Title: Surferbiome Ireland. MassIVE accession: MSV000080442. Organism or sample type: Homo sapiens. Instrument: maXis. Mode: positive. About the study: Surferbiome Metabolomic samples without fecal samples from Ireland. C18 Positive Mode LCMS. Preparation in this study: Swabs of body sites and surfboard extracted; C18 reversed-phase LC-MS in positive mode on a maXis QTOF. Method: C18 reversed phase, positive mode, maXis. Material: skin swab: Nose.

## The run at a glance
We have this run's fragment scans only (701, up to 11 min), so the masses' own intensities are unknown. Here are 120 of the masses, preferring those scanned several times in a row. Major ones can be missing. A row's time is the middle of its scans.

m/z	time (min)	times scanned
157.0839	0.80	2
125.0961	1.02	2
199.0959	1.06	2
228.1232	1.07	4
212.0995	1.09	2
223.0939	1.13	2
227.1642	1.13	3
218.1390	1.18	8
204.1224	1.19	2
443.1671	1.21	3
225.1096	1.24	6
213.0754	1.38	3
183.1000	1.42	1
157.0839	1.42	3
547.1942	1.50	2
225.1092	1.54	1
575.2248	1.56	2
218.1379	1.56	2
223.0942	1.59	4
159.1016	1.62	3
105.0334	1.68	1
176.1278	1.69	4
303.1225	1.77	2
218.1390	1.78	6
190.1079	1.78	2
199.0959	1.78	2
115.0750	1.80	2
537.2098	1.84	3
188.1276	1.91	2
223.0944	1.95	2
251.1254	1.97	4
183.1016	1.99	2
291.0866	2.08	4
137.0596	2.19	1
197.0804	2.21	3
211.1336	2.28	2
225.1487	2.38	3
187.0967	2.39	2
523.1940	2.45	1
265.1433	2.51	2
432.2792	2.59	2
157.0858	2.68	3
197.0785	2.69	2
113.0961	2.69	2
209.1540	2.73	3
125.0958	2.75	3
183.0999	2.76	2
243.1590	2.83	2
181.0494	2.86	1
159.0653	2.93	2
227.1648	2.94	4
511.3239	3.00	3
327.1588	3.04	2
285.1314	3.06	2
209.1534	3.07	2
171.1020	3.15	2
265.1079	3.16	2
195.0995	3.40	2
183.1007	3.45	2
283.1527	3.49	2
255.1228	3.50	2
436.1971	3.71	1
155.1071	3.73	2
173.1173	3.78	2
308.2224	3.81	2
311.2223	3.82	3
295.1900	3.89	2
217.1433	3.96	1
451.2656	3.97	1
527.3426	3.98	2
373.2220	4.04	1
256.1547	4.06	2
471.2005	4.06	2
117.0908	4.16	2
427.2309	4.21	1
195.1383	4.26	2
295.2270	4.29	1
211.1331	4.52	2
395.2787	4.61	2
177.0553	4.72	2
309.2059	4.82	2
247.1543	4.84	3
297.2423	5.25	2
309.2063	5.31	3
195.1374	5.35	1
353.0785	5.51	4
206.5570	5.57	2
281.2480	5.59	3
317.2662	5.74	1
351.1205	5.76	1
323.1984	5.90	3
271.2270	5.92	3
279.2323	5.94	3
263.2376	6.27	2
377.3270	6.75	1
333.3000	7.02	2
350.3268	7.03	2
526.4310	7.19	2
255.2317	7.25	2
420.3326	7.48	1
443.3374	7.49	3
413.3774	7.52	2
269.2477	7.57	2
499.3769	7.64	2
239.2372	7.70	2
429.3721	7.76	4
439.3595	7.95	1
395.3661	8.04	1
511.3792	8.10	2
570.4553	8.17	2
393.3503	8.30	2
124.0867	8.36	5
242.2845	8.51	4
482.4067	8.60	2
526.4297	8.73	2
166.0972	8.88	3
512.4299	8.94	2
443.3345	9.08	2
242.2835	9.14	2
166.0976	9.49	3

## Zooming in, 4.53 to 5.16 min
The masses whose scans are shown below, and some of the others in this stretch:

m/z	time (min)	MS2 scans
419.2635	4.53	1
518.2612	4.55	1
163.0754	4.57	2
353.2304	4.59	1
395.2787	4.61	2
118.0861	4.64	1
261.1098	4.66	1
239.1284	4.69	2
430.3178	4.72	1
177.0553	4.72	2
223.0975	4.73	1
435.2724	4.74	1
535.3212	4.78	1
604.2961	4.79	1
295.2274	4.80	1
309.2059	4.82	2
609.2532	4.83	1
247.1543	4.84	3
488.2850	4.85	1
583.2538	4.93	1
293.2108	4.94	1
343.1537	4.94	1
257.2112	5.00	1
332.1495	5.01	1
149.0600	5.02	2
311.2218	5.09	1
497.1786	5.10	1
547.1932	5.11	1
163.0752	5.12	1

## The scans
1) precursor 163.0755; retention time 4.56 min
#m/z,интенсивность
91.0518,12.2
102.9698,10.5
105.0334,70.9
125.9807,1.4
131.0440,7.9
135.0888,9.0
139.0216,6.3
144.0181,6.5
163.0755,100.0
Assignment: Likely formula C10H10O2 ([M+H]+, ion C10H11O2+).
Assigned peaks: 105.0334 = C7H5O+; 163.0755 = C10H11O2+ precursor
Structure candidates for C10H10O2 [M+H]+, most likely first: 0.39 Benzoylacetone, CC(=O)CC(=O)c1ccccc1; 0.15 3-methyl-2,4-benzodioxepine, CC1OC=c2ccccc2=CO1; 0.15 [6-(2-methoxyethenyl)cyclohexa-2,4-dien-1-ylidene]methanone, COC=CC1C=CC=CC1=C=O; 0.31 something else

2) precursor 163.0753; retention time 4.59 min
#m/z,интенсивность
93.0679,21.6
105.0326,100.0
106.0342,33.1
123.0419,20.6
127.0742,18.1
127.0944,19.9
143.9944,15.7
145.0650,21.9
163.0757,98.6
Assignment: The ion is C10H11O2+.

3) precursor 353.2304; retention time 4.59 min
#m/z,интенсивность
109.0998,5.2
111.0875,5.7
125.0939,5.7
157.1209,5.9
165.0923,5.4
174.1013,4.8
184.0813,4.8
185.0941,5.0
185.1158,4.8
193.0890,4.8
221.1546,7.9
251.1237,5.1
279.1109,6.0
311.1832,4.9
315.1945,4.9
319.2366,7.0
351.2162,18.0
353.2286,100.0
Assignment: Neutral losses: C3H6 to 311.1832. No confident formula. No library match.

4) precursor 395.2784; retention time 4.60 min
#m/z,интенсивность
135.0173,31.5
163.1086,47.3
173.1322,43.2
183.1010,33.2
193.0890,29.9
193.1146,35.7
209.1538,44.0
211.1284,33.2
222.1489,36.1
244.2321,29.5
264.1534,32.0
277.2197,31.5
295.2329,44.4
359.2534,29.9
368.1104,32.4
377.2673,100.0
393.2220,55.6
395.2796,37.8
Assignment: Best ion formula, uncertain: C23H39O5+. This scan alone may not settle the call. Much of the strong signal is not assigned to this ion.

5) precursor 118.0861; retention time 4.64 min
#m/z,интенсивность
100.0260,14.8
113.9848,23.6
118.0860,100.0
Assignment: Best ion formula, uncertain: C5H12NO2+. This scan alone may not settle the call.

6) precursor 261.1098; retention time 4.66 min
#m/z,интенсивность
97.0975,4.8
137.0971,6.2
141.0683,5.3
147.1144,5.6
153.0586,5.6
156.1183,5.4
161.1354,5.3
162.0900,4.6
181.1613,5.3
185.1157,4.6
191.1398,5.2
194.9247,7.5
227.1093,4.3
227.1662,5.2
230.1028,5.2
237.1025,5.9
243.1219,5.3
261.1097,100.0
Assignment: Best ion formula, uncertain: C13H18NaO4+. Another ion of the same compound would help confirm this.

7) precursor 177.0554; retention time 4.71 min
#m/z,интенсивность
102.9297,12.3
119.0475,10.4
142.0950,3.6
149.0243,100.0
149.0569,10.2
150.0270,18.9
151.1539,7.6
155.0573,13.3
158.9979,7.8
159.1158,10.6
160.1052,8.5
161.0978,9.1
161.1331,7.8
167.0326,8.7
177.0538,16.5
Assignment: [M+H-H2O]+ of C10H10O4; best candidate, uncertain: Monoethyl phthalate, CCOC(=O)c1ccccc1C(=O)O. This scan alone may not settle the call.
Assigned peaks: 149.0243 = C8H5O3+; 177.0538 = C10H9O3+ precursor
Structure candidates for C10H10O4 [M+H-H2O]+, most likely first: 0.70 Monoethyl phthalate, CCOC(=O)c1ccccc1C(=O)O; 0.30 something else

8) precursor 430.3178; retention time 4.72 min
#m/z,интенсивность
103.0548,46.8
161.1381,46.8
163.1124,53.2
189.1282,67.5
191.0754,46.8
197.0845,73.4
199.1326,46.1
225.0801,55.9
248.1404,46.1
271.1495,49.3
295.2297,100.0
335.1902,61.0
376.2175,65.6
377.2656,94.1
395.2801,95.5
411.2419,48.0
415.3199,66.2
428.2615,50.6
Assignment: Best ion formula, uncertain: C23H44NO6+. Much of the strong signal is not assigned to this ion.

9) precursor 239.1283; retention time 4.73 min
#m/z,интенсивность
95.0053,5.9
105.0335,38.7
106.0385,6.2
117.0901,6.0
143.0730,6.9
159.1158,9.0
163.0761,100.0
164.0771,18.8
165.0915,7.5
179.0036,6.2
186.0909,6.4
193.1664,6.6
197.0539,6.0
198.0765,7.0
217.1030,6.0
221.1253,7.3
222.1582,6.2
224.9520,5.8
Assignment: Likely formula C13H18O4 ([M+H]+, ion C13H19O4+). Likely class: Benzene and substituted derivatives.
Assigned peaks: 105.0335 = C7H5O+; 117.0901 = C6H13O2+; 159.1158 = C12H15+; 163.0761 = C10H11O2+; 165.0915 = C10H13O2+
Structure candidates for C13H18O4 [M+H]+, most likely first: 0.38 1-(2-hydroxypropoxy)propan-2-yl benzoate, CC(O)COCC(C)OC(=O)c1ccccc1; 0.08 1-(1-hydroxypropan-2-yloxy)propan-2-yl benzoate, CC(CO)OCC(C)OC(=O)c1ccccc1; 0.54 something else

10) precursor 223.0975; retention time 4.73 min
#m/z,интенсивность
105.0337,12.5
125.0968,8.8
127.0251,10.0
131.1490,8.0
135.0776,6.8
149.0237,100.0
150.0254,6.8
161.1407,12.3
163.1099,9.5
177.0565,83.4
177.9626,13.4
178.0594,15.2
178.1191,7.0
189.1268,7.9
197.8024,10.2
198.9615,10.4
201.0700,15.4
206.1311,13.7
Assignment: The ion is C12H15O4+. This scan alone may not settle the call. Much of the strong signal is not assigned to this ion.

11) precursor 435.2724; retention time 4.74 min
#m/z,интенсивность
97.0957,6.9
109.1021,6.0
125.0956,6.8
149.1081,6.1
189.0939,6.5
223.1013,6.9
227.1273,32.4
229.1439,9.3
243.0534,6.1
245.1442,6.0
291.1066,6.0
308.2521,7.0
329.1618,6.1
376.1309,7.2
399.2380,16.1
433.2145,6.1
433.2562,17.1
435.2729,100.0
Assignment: By mass alone: 109.1021 C8H13+. No confident formula. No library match.

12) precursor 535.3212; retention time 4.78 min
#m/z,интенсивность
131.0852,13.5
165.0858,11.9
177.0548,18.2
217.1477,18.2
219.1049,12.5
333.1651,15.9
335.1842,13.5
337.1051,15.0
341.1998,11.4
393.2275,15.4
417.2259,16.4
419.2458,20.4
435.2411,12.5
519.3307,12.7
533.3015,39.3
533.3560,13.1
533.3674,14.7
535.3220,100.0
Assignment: By mass alone: 131.0852 C10H11+. No confident formula. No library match.

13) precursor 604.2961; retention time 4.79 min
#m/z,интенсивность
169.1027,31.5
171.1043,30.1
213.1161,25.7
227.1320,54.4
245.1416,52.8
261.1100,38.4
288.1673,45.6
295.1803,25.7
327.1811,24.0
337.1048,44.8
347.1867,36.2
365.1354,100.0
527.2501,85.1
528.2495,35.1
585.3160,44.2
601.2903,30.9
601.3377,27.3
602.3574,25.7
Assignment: Best ion formula, uncertain: C28H46NO13+. Another ion of the same compound would help confirm this.

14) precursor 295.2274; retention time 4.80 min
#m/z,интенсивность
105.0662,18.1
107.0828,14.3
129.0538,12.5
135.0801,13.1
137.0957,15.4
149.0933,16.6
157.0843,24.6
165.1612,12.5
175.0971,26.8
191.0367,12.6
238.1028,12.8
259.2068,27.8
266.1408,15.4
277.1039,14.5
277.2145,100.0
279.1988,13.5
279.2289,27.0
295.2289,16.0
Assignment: The ion is C18H31O3+. Much of the strong signal is not assigned to this ion.

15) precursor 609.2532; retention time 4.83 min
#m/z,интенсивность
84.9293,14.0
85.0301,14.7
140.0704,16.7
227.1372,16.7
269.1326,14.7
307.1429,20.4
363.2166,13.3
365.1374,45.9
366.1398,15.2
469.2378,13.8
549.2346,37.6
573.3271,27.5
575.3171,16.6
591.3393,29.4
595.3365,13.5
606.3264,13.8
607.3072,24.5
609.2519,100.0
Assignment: Best ion formula, uncertain: C28H42NaO13+. This scan alone may not settle the call.

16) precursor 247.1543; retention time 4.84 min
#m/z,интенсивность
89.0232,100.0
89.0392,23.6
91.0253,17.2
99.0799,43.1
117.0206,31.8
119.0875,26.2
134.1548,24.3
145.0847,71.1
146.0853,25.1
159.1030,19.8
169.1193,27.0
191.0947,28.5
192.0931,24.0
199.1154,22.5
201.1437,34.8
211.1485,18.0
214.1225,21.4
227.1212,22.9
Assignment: Likely formula C12H22O5 ([M+H]+, ion C12H23O5+). Much of the strong signal is not assigned to this ion.

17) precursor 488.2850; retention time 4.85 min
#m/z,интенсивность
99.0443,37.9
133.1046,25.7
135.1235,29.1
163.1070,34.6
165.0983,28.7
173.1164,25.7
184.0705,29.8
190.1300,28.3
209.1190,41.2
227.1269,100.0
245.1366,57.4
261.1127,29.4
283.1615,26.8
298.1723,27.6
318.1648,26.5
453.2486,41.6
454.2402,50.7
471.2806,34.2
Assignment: Neutral losses: H2O + NH3 to 453.2486. By mass alone: 163.1070 C6H15N2O3+, 99.0443 C5H7O2+. No confident formula. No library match.

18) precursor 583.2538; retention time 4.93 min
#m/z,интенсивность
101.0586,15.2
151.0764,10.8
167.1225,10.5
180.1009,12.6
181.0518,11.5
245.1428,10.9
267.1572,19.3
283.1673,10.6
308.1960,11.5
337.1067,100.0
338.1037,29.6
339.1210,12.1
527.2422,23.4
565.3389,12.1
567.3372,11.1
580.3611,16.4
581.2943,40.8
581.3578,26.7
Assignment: By mass alone: 151.0764 C9H11O2+. No confident formula. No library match.

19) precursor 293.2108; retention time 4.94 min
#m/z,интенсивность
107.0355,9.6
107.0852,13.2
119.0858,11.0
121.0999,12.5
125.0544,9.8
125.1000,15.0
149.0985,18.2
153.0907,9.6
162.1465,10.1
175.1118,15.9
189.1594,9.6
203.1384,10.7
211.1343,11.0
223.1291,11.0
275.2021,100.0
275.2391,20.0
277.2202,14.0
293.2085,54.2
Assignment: By mass alone: 119.0858 C9H11+, 107.0852 C8H11+. No confident formula. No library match.

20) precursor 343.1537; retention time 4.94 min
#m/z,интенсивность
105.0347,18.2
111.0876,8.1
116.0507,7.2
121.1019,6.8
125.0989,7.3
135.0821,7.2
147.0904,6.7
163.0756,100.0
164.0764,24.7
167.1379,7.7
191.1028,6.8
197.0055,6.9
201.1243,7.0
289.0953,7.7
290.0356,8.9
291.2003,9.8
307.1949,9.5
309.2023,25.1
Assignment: Likely Di(propylene glycol) dibenzoate, CC(COCC(C)OC(=O)c1ccccc1)OC(=O)c1ccccc1 or a close isomer (C20H22O5, [M+H]+).
Assigned peaks: 121.1019 = C9H13+; 163.0756 = C10H11O2+
Structure candidates for C20H22O5 [M+H]+, most likely first: 0.43 Di(propylene glycol) dibenzoate, CC(COCC(C)OC(=O)c1ccccc1)OC(=O)c1ccccc1; 0.07 3-(3-benzoyloxypropoxy)propyl benzoate, O=C(OCCCOCCCOC(=O)c1ccccc1)c1ccccc1; 0.05 2-(2-benzoyloxypropoxy)propyl benzoate, CC(COC(=O)c1ccccc1)OCC(C)OC(=O)c1ccccc1; 0.45 something else

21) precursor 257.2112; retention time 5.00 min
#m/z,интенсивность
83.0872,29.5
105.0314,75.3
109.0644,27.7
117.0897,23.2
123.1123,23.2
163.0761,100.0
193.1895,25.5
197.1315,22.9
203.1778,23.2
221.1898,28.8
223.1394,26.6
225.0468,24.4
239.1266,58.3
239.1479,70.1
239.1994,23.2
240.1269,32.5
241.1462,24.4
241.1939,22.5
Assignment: Best ion formula, uncertain: C15H29O3+. Much of the strong signal is not assigned to this ion.

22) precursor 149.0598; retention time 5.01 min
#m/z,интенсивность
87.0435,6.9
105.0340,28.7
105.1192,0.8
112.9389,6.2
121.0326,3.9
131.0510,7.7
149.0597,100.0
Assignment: Likely formula C9H8O2 ([M+H]+, ion C9H9O2+).
Assigned peaks: 105.0340 = C7H5O+; 149.0597 = C9H9O2+ precursor
Structure candidates for C9H8O2 [M+H]+, most likely first: 0.47 Cinnamic acid, O=C(O)C=Cc1ccccc1; 0.07 Vinyl benzoate, C=COC(=O)c1ccccc1; 0.46 something else

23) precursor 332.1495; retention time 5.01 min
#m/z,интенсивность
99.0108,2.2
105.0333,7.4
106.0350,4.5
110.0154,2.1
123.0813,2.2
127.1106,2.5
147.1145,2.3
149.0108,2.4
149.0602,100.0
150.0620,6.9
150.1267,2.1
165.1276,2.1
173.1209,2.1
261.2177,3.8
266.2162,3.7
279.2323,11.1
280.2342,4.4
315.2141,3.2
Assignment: Likely Diethylene glycol dibenzoate, O=C(OCCOCCOC(=O)c1ccccc1)c1ccccc1 or a close isomer (C18H18O5, [M+NH4]+). Likely class: Benzene and substituted derivatives.
Assigned peaks: 105.0333 = C7H5O+; 149.0602 = C9H9O2+
Structure candidates for C18H18O5 [M+NH4]+, most likely first: 0.45 Diethylene glycol dibenzoate, O=C(OCCOCCOC(=O)c1ccccc1)c1ccccc1; 0.55 something else

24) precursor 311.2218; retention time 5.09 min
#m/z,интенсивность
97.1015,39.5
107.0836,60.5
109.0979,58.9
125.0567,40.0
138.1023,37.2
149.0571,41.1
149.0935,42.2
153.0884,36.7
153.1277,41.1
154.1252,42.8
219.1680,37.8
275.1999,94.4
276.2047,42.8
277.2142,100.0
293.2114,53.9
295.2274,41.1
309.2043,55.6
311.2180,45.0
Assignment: The ion is C18H31O4+. Much of the strong signal is not assigned to this ion.

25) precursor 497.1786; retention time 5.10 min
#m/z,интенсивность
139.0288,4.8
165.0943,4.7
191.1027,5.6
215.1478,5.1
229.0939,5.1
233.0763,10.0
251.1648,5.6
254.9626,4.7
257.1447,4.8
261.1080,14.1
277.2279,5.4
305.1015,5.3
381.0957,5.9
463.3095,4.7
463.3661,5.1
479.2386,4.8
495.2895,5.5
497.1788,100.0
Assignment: Best ion formula, uncertain: C25H30NaO9+. Another ion of the same compound would help confirm this.

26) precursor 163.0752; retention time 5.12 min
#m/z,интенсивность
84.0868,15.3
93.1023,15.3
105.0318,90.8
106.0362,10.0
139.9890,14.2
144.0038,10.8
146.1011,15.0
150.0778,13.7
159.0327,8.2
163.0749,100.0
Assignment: The ion is C10H11O2+. This scan alone may not settle the call. Much of the strong signal is not assigned to this ion.

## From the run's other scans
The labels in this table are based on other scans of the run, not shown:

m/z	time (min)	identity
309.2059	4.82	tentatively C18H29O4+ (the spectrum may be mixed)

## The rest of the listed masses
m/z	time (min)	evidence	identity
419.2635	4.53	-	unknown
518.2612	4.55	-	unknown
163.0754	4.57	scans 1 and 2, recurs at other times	probably C10H10O2 [M+H]+ (perhaps background, or a peak's tail)
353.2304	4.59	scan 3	unknown
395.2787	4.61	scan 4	tentatively C23H39O5+ (the spectrum may be mixed)
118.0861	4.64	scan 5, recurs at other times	tentatively C5H12NO2+ (perhaps background, or a peak's tail)
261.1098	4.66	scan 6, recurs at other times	tentatively C13H18NaO4+ (perhaps background, or a peak's tail)
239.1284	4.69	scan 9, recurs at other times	probably C13H18O4 [M+H]+ (perhaps background, or a peak's tail)
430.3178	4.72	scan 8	tentatively C23H44NO6+ (the spectrum may be mixed)
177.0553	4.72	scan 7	tentatively Monoethyl phthalate, C10H10O4 [M+H-H2O]+, usually a lab contaminant
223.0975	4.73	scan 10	probably C12H15O4+ (the spectrum may be mixed)
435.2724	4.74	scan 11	unknown
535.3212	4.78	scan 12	unknown
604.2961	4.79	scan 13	tentatively C28H46NO13+
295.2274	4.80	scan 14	probably C18H31O3+ (the spectrum may be mixed)
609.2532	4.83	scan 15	tentatively C28H42NaO13+
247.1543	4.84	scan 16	probably C12H22O5 [M+H]+ (the spectrum may be mixed)
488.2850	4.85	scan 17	unknown
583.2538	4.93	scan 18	unknown
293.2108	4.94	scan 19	unknown
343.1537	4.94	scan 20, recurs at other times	likely Di(propylene glycol) dibenzoate or an isomer, C20H22O5 [M+H]+, usually a lab contaminant (perhaps background, or a peak's tail)
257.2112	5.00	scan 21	tentatively C15H29O3+ (the spectrum may be mixed)
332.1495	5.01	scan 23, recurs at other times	likely Diethylene glycol dibenzoate or an isomer, C18H18O5 [M+NH4]+, usually a lab contaminant (perhaps background, or a peak's tail)
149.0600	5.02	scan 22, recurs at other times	probably C9H8O2 [M+H]+ (perhaps background, or a peak's tail)
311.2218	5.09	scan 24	probably C18H31O4+ (the spectrum may be mixed)
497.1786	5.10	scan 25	tentatively C25H30NaO9+
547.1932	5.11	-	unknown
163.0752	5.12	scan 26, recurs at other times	probably C10H11O2+ (the spectrum may be mixed) (perhaps background, or a peak's tail)